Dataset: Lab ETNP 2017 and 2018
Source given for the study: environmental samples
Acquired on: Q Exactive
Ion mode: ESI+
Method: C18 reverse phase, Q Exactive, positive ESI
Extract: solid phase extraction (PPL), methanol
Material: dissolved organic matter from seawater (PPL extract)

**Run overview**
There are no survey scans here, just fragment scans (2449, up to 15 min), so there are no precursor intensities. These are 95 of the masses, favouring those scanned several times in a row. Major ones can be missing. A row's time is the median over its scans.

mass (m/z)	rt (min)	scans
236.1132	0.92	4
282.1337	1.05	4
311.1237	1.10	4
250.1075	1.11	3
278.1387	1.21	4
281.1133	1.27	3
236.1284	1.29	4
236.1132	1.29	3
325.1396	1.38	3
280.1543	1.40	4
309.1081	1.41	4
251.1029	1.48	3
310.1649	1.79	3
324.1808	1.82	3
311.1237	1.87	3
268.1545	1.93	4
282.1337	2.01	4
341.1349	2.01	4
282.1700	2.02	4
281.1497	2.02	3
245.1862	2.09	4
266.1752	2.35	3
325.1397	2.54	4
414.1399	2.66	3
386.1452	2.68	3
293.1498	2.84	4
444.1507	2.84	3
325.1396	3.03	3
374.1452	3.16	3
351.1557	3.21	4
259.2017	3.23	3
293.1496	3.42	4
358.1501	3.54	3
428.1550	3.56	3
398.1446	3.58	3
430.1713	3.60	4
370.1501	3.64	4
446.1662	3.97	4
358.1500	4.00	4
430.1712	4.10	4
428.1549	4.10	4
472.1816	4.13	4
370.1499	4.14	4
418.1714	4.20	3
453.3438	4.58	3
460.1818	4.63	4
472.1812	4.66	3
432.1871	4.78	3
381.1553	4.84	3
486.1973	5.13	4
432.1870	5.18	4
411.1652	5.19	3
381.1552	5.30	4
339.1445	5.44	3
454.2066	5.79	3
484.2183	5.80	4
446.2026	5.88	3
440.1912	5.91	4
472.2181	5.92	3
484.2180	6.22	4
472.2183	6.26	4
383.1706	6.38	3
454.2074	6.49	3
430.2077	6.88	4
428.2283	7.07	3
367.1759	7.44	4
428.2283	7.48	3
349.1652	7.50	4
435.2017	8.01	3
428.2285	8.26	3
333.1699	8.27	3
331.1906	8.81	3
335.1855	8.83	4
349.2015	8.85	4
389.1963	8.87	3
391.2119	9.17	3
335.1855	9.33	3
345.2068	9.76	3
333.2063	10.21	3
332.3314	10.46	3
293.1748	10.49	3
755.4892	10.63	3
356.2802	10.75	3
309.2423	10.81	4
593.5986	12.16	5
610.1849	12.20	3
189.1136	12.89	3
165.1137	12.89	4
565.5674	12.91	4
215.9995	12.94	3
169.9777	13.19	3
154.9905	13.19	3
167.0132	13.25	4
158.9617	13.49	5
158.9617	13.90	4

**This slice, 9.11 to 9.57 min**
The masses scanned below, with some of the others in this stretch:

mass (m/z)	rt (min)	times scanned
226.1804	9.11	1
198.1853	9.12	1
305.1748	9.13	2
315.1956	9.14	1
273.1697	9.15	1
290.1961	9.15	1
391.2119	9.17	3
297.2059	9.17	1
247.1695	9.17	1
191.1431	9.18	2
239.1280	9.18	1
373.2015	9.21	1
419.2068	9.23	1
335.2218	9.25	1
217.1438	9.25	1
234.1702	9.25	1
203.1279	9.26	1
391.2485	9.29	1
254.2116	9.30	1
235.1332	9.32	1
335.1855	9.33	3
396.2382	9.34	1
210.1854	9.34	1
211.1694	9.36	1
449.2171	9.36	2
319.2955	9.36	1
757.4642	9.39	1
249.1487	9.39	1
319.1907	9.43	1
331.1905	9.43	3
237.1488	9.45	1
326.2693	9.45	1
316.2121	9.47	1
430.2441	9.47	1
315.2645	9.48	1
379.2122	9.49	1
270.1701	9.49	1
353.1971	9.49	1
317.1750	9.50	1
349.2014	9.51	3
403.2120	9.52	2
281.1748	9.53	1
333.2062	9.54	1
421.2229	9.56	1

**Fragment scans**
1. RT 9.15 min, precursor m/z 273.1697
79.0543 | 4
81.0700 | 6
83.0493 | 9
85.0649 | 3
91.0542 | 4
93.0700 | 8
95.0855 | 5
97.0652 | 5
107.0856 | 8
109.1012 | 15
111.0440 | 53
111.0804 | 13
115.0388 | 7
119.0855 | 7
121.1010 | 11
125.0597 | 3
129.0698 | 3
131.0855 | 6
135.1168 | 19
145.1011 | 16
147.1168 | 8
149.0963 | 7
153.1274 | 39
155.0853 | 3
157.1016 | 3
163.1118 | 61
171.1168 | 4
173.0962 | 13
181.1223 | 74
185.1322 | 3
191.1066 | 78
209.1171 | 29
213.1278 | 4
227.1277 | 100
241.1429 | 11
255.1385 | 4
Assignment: Likely formula C14H24O5 ([M+H]+, ion C14H25O5+). Confidence 1.00.
Assigned peaks:
241.1429 C13H21O4+
227.1277 C12H19O4+
209.1171 C12H17O3+
191.1066 C12H15O2+
181.1223 C11H17O2+
173.0962 C12H13O+
163.1118 C11H15O+
153.1274 C10H17O+
149.0963 C10H13O+
147.1168 C11H15+
145.1011 C11H13+
135.1168 C10H15+
131.0855 C10H11+
121.1010 C9H13+
119.0855 C9H11+
115.0388 C5H7O3+
111.0804 C7H11O+
111.0440 C6H7O2+
109.1012 C8H13+
107.0856 C8H11+
97.0652 C6H9O+
95.0855 C7H11+
93.0700 C7H9+
91.0542 C7H7+
83.0493 C5H7O+
81.0700 C6H9+

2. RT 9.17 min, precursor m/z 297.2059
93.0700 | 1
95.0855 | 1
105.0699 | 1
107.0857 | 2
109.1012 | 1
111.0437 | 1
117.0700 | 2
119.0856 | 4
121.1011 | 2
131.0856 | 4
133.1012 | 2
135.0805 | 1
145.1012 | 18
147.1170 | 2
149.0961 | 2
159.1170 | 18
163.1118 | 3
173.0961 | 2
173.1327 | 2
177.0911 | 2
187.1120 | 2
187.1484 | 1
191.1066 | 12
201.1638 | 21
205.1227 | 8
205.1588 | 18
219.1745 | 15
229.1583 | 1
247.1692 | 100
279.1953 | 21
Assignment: The ion is C17H29O4+. Confidence 1.00.
Assigned peaks:
279.1953 C17H27O3+
247.1692 C16H23O2+
219.1745 C15H23O+
205.1588 C14H21O+
201.1638 C15H21+
159.1170 C12H15+
145.1012 C11H13+

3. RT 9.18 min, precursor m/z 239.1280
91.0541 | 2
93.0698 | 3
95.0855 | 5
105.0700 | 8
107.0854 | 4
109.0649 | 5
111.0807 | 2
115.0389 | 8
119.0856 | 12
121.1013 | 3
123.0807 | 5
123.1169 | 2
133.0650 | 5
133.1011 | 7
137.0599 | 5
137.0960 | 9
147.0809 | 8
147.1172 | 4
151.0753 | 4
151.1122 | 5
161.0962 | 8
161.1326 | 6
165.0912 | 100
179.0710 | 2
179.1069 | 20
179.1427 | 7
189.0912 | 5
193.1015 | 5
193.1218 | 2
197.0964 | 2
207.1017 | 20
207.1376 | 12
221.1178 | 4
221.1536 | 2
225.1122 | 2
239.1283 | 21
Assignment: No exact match. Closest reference: Methyl jasmonate, CCC=CCC1C(=O)CCC1CC(=O)OC ([M+H]+ 225.1485), shifted by +13.9793 (+O -H2). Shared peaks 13, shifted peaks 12. That gives C13H18O4 ([M+H]+). The link is tentative.
Assigned peaks:
239.1283 C13H19O4+ precursor
221.1178 C13H17O3+
207.1017 C12H15O3+
193.1218 C12H17O2+
189.0912 C12H13O2+
179.1069 C11H15O2+
179.0710 C10H11O3+
165.0912 C10H13O2+
161.1326 C12H17+
161.0962 C11H13O+
151.1122 C10H15O+
151.0753 C9H11O2+
147.1172 C11H15+
147.0809 C10H11O+
137.0960 C9H13O+
137.0599 C8H9O2+
133.1011 C10H13+
133.0650 C9H9O+
123.1169 C9H15+
123.0807 C8H11O+
121.1013 C9H13+
119.0856 C9H11+
111.0807 C7H11O+
109.0649 C7H9O+
107.0854 C8H11+
105.0700 C8H9+
95.0855 C7H11+
93.0698 C7H9+
91.0541 C7H7+

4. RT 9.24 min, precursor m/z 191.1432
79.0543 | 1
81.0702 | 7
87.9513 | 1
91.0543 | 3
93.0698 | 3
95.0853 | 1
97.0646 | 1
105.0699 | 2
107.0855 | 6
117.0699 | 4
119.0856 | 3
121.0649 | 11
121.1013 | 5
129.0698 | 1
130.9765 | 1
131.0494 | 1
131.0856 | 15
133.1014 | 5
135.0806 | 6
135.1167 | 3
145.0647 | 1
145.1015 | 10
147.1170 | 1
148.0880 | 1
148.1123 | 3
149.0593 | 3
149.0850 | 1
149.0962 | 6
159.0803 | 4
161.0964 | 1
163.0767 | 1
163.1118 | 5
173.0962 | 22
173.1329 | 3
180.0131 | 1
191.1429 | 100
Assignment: The ion is C13H19O+. Confidence 1.00.
Assigned peaks:
191.1429 C13H19O+ precursor
173.1329 C13H17+
163.1118 C11H15O+
161.0964 C11H13O+
149.0962 C10H13O+
147.1170 C11H15+
145.1015 C11H13+
135.1167 C10H15+
135.0806 C9H11O+
133.1014 C10H13+
131.0856 C10H11+
121.1013 C9H13+
121.0649 C8H9O+
119.0856 C9H11+
117.0699 C9H9+
107.0855 C8H11+
105.0699 C8H9+
97.0646 C6H9O+
95.0853 C7H11+
93.0698 C7H9+
91.0543 C7H7+
81.0702 C6H9+
79.0543 C6H7+

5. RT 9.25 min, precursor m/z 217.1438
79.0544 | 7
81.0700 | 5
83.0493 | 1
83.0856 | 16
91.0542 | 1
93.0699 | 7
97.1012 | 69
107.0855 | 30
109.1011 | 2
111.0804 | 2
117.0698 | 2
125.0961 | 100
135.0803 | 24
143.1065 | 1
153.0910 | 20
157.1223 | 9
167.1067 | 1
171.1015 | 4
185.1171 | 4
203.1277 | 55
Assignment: [M+H]+ of C11H20O4, probably Dimethyl azelate, COC(=O)CCCCCCCC(=O)OC. Confidence 0.71. Class: Fatty Acyls.
Assigned peaks:
203.1277 C10H19O4+
157.1223 C9H17O2+ from *CCCCCCCC(=O)OC
153.0910 C9H13O2+
135.0803 C9H11O+
125.0961 C8H13O+
107.0855 C8H11+
97.1012 C7H13+
93.0699 C7H9+
83.0856 C6H11+
81.0700 C6H9+
79.0544 C6H7+
Chance of each structure for C11H20O4 [M+H]+:
Dimethyl azelate, COC(=O)CCCCCCCC(=O)OC, p=0.71
10-Methoxy-10-oxodecanoic acid, COC(=O)CCCCCCCCC(=O)O, p=0.04
other, p=0.25

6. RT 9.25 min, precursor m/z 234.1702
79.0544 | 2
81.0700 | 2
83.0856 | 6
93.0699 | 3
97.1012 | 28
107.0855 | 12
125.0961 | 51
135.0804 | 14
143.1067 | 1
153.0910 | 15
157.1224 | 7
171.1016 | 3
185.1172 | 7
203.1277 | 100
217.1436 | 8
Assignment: Elutes with scan 5, and the two masses fit one molecule, C11H20O4, as [M+H]+ there and [M+NH4]+ here. Tentatively Dimethyl azelate, COC(=O)CCCCCCCC(=O)OC (C11H20O4, [M+NH4]+). Confidence 0.52. Class: Fatty Acyls.
Assigned peaks:
217.1436 C11H21O4+
203.1277 C10H19O4+
185.1172 C10H17O3+
157.1224 C9H17O2+
153.0910 C9H13O2+
135.0804 C9H11O+
125.0961 C8H13O+
107.0855 C8H11+
97.1012 C7H13+
83.0856 C6H11+
Chance of each structure for C11H20O4 [M+NH4]+:
Dimethyl azelate, COC(=O)CCCCCCCC(=O)OC, p=0.52
10-Methoxy-10-oxodecanoic acid, COC(=O)CCCCCCCCC(=O)O, p=0.06
other, p=0.42

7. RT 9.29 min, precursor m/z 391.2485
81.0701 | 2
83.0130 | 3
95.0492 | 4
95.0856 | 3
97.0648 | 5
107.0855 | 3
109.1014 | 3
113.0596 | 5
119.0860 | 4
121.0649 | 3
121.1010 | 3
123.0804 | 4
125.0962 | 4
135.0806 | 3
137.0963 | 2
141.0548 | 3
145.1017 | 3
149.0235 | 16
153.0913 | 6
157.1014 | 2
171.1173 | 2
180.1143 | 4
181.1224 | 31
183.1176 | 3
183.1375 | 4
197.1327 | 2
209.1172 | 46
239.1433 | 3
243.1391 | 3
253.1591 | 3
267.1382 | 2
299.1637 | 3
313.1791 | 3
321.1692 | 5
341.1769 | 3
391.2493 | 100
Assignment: Likely formula C23H34O5 ([M+H]+, ion C23H35O5+). Confidence 0.83.
Assigned peaks:
391.2493 C23H35O5+ precursor
321.1692 C18H25O5+
313.1791 C20H25O3+
243.1391 C16H19O2+
209.1172 C12H17O3+
197.1327 C15H17+
183.1375 C11H19O2+
183.1176 C14H15+
181.1224 C11H17O2+
171.1173 C13H15+
157.1014 C12H13+
153.0913 C9H13O2+
149.0235 C8H5O3+
145.1017 C11H13+
141.0548 C7H9O3+
137.0963 C9H13O+
135.0806 C9H11O+
125.0962 C8H13O+
123.0804 C8H11O+
121.1010 C9H13+
121.0649 C8H9O+
119.0860 C9H11+
113.0596 C6H9O2+
109.1014 C8H13+
107.0855 C8H11+
97.0648 C6H9O+
95.0856 C7H11+
95.0492 C6H7O+
83.0130 C4H3O2+
81.0701 C6H9+

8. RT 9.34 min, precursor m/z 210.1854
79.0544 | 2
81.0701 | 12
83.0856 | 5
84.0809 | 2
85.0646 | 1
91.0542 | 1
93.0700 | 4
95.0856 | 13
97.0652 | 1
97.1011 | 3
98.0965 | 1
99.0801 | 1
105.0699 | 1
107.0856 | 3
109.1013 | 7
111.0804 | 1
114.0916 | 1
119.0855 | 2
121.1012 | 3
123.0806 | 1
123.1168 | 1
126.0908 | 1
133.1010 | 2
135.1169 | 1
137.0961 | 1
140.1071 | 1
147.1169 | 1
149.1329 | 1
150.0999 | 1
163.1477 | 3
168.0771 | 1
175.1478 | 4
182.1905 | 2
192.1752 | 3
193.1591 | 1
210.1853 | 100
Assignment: The ion is C13H24NO+. Confidence 1.00.
Assigned peaks:
210.1853 C13H24NO+ precursor
193.1591 C13H21O+
192.1752 C13H22N+
182.1905 C12H24N+
175.1478 C13H19+
163.1477 C12H19+
149.1329 C11H17+
147.1169 C11H15+
140.1071 C8H14NO+
137.0961 C9H13O+
135.1169 C10H15+
133.1010 C10H13+
126.0908 C7H12NO+
123.1168 C9H15+
123.0806 C8H11O+
121.1012 C9H13+
114.0916 C6H12NO+
111.0804 C7H11O+
109.1013 C8H13+
107.0856 C8H11+
105.0699 C8H9+
99.0801 C6H11O+
98.0965 C6H12N+
97.1011 C7H13+
97.0652 C6H9O+
95.0856 C7H11+
93.0700 C7H9+
91.0542 C7H7+
84.0809 C5H10N+
83.0856 C6H11+
81.0701 C6H9+
79.0544 C6H7+

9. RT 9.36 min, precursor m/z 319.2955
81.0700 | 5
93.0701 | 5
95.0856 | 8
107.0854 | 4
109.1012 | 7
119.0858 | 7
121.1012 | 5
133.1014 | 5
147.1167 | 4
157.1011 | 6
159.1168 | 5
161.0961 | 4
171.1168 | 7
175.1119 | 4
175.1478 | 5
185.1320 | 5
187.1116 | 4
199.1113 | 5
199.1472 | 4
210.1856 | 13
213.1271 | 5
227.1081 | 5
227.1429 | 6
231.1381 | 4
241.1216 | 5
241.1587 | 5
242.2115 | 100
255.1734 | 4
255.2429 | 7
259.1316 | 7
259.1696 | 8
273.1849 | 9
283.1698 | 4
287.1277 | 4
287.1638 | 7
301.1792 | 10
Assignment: By mass alone: 119.0858 C9H11+, 109.1012 C8H13+, 95.0856 C7H11+. No formula scored well. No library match.

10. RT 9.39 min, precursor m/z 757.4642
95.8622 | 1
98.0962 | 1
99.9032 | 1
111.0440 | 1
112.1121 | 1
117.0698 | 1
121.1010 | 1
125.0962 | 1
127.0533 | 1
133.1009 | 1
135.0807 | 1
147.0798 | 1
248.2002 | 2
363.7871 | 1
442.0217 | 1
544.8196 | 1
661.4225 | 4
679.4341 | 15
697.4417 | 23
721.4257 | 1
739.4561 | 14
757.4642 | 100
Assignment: Likely formula C42H64N2O10 ([M+H]+, ion C42H65N2O10+). Confidence 0.72.
Assigned peaks:
757.4642 C42H65N2O10+ precursor
739.4561 C42H63N2O9+
697.4417 C40H61N2O8+
679.4341 C40H59N2O7+
661.4225 C40H57N2O6+
248.2002 C16H26NO+
147.0798 C10H11O+
135.0807 C9H11O+
133.1009 C10H13+
127.0533 C10H7+
125.0962 C8H13O+
121.1010 C9H13+
117.0698 C9H9+
112.1121 C7H14N+
111.0440 C6H7O2+
98.0962 C6H12N+
Chance of each structure for C42H64N2O10 [M+H]+:
CNCCNCC1(O)C2OC(=O)C=C2C2C(CC3(O)C2(C)CCC2C3(O)CC3CC(C(C)C4CCCC4)CCC4C(O)CCC2(C=O)C34OC(C)=O)C1O (in silico), p=0.05
CNCCNCC1(O)C2OC(=O)C=C2C2C(CC3(OC(C)=O)C2(C)CCC2C3(O)CC3CC(C(C)C4CCCC4)CCC4C(O)CCC2(C=O)C34O)C1O (in silico), p=0.03
CNCCNCC1(O)C2OC(=O)C=C2C2C(CC3(O)C2(C)CCC2C3(O)CC3CC(C(C)C4CCCC4)CCC4C(OC(C)=O)CCC2(C=O)C34O)C1O (in silico), p=0.03
other, p=0.89

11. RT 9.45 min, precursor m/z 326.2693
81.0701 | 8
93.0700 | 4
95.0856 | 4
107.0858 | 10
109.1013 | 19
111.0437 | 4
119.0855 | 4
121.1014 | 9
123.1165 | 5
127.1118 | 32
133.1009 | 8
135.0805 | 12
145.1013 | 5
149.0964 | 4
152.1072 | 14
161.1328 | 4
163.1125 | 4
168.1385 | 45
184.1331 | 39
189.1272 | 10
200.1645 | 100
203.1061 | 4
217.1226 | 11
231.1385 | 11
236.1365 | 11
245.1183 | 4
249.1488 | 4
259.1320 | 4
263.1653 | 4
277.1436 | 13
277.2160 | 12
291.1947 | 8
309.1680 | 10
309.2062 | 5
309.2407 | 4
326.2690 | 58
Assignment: Likely formula C19H35NO3 ([M+H]+, ion C19H36NO3+). Confidence 0.84.
Assigned peaks:
326.2690 C19H36NO3+ precursor
277.2160 C18H29O2+
200.1645 C11H22NO2+
184.1331 C10H18NO2+
168.1385 C10H18NO+
161.1328 C12H17+
152.1072 C9H14NO+
145.1013 C11H13+
135.0805 C9H11O+
133.1009 C10H13+
127.1118 C8H15O+
123.1165 C9H15+
121.1014 C9H13+
109.1013 C8H13+
107.0858 C8H11+
95.0856 C7H11+
93.0700 C7H9+
81.0701 C6H9+

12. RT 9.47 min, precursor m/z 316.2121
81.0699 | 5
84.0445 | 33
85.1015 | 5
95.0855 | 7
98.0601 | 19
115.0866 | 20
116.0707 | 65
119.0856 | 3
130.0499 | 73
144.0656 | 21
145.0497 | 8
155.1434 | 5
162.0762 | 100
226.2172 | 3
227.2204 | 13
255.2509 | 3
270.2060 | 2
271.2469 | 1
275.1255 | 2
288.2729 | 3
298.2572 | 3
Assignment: Likely formula C16H29NO5 ([M+H]+, ion C16H30NO5+). Confidence 0.99. Class: Carboxylic acids and derivatives.
Assigned peaks:
162.0762 C6H12NO4+
155.1434 C10H19O+
145.0497 C6H9O4+
144.0656 C6H10NO3+
130.0499 C5H8NO3+
116.0707 C5H10NO2+
98.0601 C5H8NO+
95.0855 C7H11+
85.1015 C6H13+
84.0445 C4H6NO+
81.0699 C6H9+

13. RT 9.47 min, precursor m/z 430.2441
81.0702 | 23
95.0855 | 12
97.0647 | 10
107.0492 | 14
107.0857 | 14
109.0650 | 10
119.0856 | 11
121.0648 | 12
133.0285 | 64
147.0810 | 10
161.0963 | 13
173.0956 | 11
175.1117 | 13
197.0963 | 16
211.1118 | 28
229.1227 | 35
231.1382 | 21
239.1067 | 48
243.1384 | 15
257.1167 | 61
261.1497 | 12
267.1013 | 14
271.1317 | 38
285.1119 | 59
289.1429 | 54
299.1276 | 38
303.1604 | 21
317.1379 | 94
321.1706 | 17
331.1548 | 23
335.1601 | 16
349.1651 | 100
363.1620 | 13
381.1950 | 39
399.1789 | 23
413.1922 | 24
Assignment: Likely formula C21H32O8 ([M+NH4]+, ion C21H36NO8+). Confidence 0.98.
Assigned peaks:
349.1651 C19H25O6+
331.1548 C19H23O5+
321.1706 C18H25O5+
317.1379 C18H21O5+
303.1604 C18H23O4+
299.1276 C18H19O4+
231.1382 C15H19O2+
229.1227 C15H17O2+
211.1118 C15H15O+
197.0963 C14H13O+
175.1117 C12H15O+
173.0956 C12H13O+
161.0963 C11H13O+
147.0810 C10H11O+
133.0285 C8H5O2+
121.0648 C8H9O+
119.0856 C9H11+
109.0650 C7H9O+
107.0857 C8H11+
107.0492 C7H7O+
97.0647 C6H9O+
95.0855 C7H11+
81.0702 C6H9+

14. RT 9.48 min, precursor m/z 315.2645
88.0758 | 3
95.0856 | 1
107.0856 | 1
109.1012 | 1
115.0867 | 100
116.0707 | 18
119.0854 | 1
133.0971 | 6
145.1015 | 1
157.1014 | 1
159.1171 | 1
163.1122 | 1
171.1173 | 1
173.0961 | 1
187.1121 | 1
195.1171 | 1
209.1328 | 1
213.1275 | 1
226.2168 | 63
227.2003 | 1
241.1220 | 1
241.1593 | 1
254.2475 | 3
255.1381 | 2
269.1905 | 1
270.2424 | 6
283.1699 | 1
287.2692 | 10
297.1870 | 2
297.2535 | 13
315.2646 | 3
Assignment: Likely formula C17H34N2O3 ([M+H]+, ion C17H35N2O3+). Confidence 0.90.
Assigned peaks:
315.2646 C17H35N2O3+ precursor
297.2535 C17H33N2O2+
287.2692 C16H35N2O2+
270.2424 C16H32NO2+
226.2168 C14H28NO+
133.0971 C5H13N2O2+
116.0707 C5H10NO2+
115.0867 C5H11N2O+

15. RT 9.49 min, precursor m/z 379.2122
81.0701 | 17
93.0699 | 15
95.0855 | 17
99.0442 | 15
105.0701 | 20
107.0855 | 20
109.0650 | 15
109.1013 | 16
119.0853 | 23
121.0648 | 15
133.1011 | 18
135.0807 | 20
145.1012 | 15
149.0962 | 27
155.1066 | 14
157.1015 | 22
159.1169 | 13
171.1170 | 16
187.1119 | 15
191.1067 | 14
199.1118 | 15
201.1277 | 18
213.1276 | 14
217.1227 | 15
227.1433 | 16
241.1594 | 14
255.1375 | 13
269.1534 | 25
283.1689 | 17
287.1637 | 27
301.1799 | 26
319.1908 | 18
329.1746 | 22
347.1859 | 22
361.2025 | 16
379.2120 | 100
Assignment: The ion is C21H31O6+. Confidence 1.00.
Assigned peaks:
379.2120 C21H31O6+ precursor
361.2025 C21H29O5+
347.1859 C20H27O5+
329.1746 C20H25O4+
319.1908 C19H27O4+
301.1799 C19H25O3+
287.1637 C18H23O3+
283.1689 C19H23O2+
269.1534 C18H21O2+
241.1594 C17H21O+
227.1433 C16H19O+
217.1227 C14H17O2+
213.1276 C15H17O+
201.1277 C14H17O+
199.1118 C14H15O+
191.1067 C12H15O2+
187.1119 C13H15O+
171.1170 C13H15+
159.1169 C12H15+
157.1015 C12H13+
155.1066 C9H15O2+
149.0962 C10H13O+
145.1012 C11H13+
135.0807 C9H11O+
133.1011 C10H13+
121.0648 C8H9O+
119.0853 C9H11+
109.1013 C8H13+
109.0650 C7H9O+
107.0855 C8H11+
105.0701 C8H9+
99.0442 C5H7O2+
95.0855 C7H11+
93.0699 C7H9+
81.0701 C6H9+
Chance of each structure for C21H30O6 [M+H]+:
COC1C(=O)C2C3(C)C(CC4C(C)CC(=O)C(O)C42C)OC(=O)CC3C1C, p=0.06
Nigakilactone a, COC1=CC(C)C2CC3OC(=O)CC4C(C)C(O)C(O)C(C2(C)C1=O)C34C, p=0.04
other, p=0.90

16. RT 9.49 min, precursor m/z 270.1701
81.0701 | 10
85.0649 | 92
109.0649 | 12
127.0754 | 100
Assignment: Best ion formula, uncertain: C14H24NO4+. This ion alone may not settle the call. Confidence 0.71.
Assigned peaks:
127.0754 C7H11O2+
109.0649 C7H9O+
85.0649 C5H9O+
81.0701 C6H9+

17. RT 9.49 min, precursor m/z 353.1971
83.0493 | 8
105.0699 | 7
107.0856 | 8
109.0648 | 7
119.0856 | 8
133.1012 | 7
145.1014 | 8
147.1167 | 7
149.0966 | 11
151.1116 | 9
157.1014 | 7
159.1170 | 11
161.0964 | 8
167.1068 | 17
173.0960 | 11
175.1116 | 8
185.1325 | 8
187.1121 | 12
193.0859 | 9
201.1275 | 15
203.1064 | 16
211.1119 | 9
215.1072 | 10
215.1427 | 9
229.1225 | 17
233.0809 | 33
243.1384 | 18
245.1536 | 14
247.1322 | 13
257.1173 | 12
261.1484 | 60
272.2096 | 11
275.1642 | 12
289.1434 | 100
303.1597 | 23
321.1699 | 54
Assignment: Mass differences fit CH4O to 321.1699. By mass alone: 159.1170 C12H15+, 157.1014 C12H13+, 151.1116 C10H15O+, 149.0966 C10H13O+, 147.1167 C11H15+, 145.1014 C11H13+, 133.1012 C10H13+, 119.0856 C9H11+, 109.0648 C7H9O+, 107.0856 C8H11+, 105.0699 C8H9+, 83.0493 C5H7O+. Ranked ion formulas (unconfirmed): C19H29O6+ 0.27. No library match.

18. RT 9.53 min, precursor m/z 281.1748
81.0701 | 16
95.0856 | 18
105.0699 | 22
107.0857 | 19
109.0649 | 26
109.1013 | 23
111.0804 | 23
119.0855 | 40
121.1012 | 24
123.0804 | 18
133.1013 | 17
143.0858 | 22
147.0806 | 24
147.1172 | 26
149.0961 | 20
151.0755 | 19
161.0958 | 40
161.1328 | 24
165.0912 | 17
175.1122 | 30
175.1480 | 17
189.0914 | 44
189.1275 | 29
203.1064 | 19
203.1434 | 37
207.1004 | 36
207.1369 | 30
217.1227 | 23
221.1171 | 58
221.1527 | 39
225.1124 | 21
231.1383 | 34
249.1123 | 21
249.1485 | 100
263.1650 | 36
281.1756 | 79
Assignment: The ion is C16H25O4+. Confidence 1.00.
Assigned peaks:
281.1756 C16H25O4+ precursor
263.1650 C16H23O3+
249.1485 C15H21O3+
231.1383 C15H19O2+
225.1124 C12H17O4+
221.1171 C13H17O3+
217.1227 C14H17O2+
203.1434 C14H19O+
203.1064 C13H15O2+
189.1275 C13H17O+
175.1480 C13H19+
175.1122 C12H15O+
165.0912 C10H13O2+
161.1328 C12H17+
161.0958 C11H13O+
151.0755 C9H11O2+
149.0961 C10H13O+
147.1172 C11H15+
147.0806 C10H11O+
143.0858 C11H11+
133.1013 C10H13+
123.0804 C8H11O+
121.1012 C9H13+
119.0855 C9H11+
111.0804 C7H11O+
109.1013 C8H13+
109.0649 C7H9O+
107.0857 C8H11+
105.0699 C8H9+
95.0856 C7H11+
81.0701 C6H9+

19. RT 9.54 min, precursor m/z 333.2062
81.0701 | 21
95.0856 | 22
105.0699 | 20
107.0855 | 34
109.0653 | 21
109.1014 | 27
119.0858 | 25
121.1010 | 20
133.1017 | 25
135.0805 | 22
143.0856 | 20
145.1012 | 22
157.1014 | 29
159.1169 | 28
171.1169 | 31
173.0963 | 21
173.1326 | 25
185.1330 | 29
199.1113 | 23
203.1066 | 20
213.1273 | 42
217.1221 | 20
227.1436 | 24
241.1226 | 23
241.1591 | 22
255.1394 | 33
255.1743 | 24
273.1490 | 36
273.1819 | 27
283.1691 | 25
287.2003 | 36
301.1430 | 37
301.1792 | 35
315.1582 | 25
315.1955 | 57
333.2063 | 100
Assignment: Likely formula C20H28O4 ([M+H]+, ion C20H29O4+). Confidence 0.71.
Assigned peaks:
333.2063 C20H29O4+ precursor
315.1955 C20H27O3+
301.1792 C19H25O3+
287.2003 C19H27O2+
283.1691 C19H23O2+
273.1490 C17H21O3+
255.1743 C18H23O+
241.1591 C17H21O+
227.1436 C16H19O+
217.1221 C14H17O2+
213.1273 C15H17O+
203.1066 C13H15O2+
199.1113 C14H15O+
185.1330 C14H17+
173.1326 C13H17+
173.0963 C12H13O+
171.1169 C13H15+
159.1169 C12H15+
157.1014 C12H13+
145.1012 C11H13+
143.0856 C11H11+
135.0805 C9H11O+
133.1017 C10H13+
121.1010 C9H13+
119.0858 C9H11+
109.1014 C8H13+
109.0653 C7H9O+
107.0855 C8H11+
105.0699 C8H9+
95.0856 C7H11+
81.0701 C6H9+

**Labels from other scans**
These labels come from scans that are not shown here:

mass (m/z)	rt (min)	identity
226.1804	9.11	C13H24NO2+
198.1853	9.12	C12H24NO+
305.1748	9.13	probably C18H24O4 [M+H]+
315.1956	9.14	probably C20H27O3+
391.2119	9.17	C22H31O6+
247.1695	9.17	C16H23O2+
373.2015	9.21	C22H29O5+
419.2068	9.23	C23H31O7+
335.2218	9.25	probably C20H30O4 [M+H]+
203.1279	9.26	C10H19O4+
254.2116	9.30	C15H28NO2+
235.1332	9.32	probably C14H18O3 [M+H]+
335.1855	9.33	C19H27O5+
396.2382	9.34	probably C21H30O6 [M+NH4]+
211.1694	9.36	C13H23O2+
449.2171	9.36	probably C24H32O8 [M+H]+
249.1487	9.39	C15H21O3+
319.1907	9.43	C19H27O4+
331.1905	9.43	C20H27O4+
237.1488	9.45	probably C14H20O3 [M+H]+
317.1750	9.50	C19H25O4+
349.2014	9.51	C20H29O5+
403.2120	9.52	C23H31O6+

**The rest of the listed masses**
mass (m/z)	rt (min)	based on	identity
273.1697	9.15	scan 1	probably C14H24O5 [M+H]+
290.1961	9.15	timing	probably [M+NH4]+ of the molecule that gives 273.1697 (C14H24O5)
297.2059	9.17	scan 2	C17H29O4+
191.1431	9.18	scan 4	C13H19O+
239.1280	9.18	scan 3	probably C13H18O4 [M+H]+
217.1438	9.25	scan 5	likely Dimethyl azelate, C11H20O4 [M+H]+
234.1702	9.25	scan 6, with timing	probably [M+NH4]+ of the molecule that gives 217.1438 (likely Dimethyl azelate)
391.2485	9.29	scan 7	probably C23H34O5 [M+H]+
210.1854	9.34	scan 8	C13H24NO+
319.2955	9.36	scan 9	unassigned
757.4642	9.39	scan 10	probably C42H64N2O10 [M+H]+
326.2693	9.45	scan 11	probably C19H35NO3 [M+H]+
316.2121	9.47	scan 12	probably C16H29NO5 [M+H]+
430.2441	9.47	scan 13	probably C21H32O8 [M+NH4]+
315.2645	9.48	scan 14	probably C17H34N2O3 [M+H]+
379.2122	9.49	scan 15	C21H31O6+
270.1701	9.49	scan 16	tentatively C14H24NO4+
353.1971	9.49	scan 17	unassigned
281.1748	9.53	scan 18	C16H25O4+
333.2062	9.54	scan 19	probably C20H28O4 [M+H]+
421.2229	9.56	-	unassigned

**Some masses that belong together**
- At 9.15 min, 2 masses probably come from one molecule, C14H24O5: 273.1697 [M+H]+ and 290.1961 [M+NH4]+.
- At 9.25 min, 2 masses probably come from one molecule, likely Dimethyl azelate (C11H20O4): 217.1438 [M+H]+ and 234.1702 [M+NH4]+.